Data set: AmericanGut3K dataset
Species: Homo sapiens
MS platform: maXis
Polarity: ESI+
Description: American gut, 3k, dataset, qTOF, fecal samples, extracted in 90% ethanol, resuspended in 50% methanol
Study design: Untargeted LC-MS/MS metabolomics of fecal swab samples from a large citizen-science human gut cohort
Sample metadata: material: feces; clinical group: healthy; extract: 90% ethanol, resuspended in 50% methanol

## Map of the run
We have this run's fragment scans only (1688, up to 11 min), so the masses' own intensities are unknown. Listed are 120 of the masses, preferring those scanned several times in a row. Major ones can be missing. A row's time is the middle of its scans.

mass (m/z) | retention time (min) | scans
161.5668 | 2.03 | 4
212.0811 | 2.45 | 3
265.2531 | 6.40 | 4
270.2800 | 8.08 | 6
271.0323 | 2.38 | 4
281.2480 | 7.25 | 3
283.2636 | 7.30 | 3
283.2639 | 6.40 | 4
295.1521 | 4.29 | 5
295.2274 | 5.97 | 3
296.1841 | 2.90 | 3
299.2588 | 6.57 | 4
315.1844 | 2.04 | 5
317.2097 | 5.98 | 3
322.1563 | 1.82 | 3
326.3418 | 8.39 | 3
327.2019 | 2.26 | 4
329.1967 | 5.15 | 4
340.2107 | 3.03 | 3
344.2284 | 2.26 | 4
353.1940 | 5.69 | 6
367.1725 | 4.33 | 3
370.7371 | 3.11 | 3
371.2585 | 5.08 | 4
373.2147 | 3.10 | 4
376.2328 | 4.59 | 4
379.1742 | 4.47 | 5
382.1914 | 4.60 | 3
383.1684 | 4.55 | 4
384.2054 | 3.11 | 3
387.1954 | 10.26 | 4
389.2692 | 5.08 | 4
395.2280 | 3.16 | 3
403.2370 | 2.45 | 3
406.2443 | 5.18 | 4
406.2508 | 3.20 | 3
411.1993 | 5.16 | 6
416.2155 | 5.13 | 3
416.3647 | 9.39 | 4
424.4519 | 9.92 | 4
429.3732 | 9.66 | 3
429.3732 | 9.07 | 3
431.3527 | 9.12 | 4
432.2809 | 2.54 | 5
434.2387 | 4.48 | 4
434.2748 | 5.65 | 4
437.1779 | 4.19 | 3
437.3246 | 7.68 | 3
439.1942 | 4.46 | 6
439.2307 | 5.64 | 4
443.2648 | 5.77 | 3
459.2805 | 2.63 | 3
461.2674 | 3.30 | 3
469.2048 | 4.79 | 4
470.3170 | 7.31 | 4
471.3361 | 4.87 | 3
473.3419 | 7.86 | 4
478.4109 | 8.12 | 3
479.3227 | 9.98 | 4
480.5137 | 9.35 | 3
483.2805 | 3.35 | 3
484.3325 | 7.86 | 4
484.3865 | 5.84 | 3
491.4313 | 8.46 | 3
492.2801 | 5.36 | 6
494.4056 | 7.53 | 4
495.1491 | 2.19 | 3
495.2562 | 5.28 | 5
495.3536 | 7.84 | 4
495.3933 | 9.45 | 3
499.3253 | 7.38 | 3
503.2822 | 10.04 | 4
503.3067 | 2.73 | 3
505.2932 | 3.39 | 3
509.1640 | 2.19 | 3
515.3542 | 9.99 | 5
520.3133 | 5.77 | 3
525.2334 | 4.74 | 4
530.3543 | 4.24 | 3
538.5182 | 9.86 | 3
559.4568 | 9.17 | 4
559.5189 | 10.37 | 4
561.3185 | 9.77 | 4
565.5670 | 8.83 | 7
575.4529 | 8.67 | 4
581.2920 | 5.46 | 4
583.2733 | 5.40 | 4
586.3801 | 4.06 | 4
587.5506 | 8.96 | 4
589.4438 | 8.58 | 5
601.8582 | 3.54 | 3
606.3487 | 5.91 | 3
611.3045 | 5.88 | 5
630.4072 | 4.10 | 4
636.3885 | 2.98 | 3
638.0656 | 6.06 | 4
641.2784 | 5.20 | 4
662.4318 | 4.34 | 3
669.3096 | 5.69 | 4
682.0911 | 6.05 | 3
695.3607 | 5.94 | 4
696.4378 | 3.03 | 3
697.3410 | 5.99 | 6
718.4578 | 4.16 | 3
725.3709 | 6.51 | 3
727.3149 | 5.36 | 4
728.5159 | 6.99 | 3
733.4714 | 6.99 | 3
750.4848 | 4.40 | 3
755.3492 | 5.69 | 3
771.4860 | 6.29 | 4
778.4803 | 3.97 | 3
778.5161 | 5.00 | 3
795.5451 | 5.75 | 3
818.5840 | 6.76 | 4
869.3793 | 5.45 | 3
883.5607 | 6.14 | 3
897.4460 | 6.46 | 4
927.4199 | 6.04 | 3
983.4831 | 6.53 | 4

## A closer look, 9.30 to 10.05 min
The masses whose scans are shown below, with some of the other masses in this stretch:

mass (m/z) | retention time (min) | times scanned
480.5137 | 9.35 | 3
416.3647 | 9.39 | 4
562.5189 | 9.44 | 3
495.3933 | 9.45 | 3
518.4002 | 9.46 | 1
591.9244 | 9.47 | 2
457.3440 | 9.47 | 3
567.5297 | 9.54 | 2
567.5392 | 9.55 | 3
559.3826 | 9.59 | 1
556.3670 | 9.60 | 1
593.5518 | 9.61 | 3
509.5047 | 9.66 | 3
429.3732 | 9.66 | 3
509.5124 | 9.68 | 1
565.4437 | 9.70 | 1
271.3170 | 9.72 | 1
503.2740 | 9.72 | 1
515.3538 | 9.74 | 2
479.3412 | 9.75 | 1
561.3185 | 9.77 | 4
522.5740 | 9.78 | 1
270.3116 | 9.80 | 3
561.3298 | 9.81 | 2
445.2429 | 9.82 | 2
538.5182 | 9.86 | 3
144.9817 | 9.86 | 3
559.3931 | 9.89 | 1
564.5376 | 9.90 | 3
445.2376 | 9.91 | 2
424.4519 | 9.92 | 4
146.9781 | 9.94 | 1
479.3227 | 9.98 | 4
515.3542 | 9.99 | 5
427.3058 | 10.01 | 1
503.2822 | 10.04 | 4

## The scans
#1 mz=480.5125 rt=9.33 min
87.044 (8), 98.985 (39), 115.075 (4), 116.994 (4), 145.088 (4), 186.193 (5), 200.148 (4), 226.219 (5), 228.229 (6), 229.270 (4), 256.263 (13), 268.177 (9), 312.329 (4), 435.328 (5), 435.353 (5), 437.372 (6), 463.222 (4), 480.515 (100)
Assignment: Best ion formula, uncertain: C32H66NO+. This scan alone may not settle the call.

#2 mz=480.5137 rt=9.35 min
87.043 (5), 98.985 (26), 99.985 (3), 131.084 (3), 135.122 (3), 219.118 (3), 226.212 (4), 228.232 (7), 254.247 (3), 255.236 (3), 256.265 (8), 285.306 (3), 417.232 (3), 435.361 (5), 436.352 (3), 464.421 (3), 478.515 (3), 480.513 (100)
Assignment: Best ion formula, uncertain: C32H66NO+. This scan alone may not settle the call.

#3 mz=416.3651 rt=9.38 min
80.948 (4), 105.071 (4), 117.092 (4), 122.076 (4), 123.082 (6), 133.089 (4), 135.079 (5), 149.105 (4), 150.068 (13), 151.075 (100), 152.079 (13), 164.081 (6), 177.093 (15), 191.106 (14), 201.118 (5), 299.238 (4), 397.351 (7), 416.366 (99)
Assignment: Candidate ion formulas, none certain: C24H51NO2P+, score 0.11. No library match.

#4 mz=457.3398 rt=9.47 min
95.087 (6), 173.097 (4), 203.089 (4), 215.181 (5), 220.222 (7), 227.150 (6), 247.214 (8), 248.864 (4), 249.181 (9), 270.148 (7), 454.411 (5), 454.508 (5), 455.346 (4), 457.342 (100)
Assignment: Best ion formula, uncertain: C28H45N2O3+. This scan alone may not settle the call.

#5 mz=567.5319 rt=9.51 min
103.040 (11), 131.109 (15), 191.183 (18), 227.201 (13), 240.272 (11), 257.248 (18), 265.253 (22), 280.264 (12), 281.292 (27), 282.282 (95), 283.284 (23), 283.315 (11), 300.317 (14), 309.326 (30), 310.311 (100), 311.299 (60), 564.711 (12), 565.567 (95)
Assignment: Best ion formula, uncertain: C36H71O4+. This scan alone may not settle the call. Much of the strong signal is not assigned to this ion.

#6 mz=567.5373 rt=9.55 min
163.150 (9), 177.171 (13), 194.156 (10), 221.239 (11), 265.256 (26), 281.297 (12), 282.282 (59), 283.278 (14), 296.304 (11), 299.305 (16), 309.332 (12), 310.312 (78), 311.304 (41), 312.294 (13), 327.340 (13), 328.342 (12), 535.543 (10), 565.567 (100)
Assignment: Best ion formula, uncertain: C36H71O4+. This scan alone may not settle the call. Much of the strong signal is not assigned to this ion.

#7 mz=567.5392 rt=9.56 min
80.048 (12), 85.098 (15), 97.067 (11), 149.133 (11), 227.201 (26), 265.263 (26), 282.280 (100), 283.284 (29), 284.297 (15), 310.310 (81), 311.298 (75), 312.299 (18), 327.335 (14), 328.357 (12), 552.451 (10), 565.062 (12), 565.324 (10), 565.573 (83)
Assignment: By mass alone: 149.133 C11H17+. Formula: undetermined. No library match.

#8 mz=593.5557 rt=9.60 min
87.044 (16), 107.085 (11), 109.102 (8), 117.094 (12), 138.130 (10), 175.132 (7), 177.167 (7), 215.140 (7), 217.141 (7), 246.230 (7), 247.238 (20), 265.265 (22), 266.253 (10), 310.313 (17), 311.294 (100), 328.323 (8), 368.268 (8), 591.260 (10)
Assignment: By mass alone: 107.085 C8H11+, 87.044 C4H7O2+. Formula: undetermined. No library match.

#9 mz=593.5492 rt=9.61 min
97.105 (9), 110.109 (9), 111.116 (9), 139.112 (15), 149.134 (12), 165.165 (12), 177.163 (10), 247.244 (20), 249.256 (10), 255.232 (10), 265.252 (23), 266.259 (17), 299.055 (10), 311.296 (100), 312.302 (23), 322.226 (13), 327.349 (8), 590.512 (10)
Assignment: Composition C38H73O4+; not identified further. Confidence 0.95. Class: Fatty Acyls.
Peak formulas, by exact mass: 311.296 C20H39O2+; 265.252 C18H33O+; 255.232 C16H31O2+; 249.256 C18H33+; 177.163 C13H21+; 139.112 C9H15O+; 111.116 C8H15+

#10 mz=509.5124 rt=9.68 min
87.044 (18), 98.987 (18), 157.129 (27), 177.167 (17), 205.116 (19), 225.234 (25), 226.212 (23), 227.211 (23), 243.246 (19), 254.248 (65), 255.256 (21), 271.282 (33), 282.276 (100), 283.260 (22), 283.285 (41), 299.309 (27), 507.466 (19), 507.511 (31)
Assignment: By mass alone: 87.044 C4H7O2+. Formula: undetermined. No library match.

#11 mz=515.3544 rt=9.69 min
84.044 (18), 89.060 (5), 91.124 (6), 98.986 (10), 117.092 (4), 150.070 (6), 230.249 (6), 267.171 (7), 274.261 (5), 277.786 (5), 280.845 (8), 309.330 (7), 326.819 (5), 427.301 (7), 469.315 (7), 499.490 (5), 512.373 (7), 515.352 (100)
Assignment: By mass alone: 89.060 C4H9O2+, 84.044 C4H6NO+. Formula: undetermined. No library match.

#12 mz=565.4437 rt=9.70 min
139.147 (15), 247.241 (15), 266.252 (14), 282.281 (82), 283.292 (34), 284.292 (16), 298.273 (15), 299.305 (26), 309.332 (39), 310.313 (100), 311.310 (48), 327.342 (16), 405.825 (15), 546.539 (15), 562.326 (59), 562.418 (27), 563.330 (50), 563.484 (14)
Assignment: By mass alone: 139.147 C10H19+. Formula: undetermined. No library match.

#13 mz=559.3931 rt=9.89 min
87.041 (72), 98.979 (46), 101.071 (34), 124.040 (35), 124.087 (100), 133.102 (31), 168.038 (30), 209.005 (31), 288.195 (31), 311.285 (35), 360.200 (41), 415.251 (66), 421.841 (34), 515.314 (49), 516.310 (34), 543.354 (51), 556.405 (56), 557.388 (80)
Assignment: By mass alone: 124.040 C6H6NO2+, 101.071 C4H9N2O+. Formula: undetermined. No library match.

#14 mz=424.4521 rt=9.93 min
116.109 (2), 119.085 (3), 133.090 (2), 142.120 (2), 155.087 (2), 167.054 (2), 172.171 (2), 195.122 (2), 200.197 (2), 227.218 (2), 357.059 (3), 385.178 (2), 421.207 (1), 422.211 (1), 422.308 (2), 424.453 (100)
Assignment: Best ion formula, uncertain: C28H58NO+. This scan alone may not settle the call.

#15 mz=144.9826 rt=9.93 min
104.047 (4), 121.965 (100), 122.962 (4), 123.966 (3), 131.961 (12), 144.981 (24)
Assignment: Likely inorganic or metal-containing ion. Confidence 0.80.

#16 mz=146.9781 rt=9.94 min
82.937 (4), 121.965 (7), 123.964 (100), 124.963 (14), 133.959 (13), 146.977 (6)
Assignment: Likely inorganic or metal-containing ion. Confidence 0.80.

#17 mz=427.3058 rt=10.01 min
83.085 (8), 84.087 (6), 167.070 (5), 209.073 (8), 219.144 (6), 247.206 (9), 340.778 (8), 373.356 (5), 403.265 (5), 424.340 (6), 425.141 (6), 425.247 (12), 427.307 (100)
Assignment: Best ion formula, uncertain: C25H39N4O2+. This scan alone may not settle the call.

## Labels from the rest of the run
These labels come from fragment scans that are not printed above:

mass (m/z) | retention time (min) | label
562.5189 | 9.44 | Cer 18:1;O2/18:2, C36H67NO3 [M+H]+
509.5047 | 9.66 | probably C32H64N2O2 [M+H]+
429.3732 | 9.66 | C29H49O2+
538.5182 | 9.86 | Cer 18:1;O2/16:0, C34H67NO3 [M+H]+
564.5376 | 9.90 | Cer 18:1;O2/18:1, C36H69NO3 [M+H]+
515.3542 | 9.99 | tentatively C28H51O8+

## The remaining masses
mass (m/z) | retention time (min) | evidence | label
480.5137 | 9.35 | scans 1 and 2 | tentatively C32H66NO+
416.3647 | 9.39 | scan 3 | unknown
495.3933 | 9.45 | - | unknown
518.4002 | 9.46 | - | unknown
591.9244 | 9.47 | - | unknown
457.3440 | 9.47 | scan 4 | tentatively C28H45N2O3+
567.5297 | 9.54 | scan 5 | tentatively C36H71O4+ (the spectrum may be mixed)
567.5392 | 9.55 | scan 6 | tentatively C36H71O4+ (the spectrum may be mixed)
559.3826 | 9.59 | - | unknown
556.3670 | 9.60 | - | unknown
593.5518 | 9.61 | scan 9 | C38H73O4+
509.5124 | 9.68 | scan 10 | unknown
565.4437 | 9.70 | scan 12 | unknown
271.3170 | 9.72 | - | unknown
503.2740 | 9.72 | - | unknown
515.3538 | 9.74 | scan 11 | unknown
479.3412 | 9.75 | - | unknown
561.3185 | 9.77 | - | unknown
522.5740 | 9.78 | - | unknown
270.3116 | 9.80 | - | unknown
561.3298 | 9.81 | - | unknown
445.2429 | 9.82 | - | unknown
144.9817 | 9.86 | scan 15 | probably an inorganic or metal-containing ion
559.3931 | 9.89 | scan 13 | unknown
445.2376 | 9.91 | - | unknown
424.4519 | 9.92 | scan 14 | tentatively C28H58NO+
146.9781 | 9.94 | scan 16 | probably an inorganic or metal-containing ion
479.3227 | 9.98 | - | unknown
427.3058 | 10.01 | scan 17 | tentatively C25H39N4O2+
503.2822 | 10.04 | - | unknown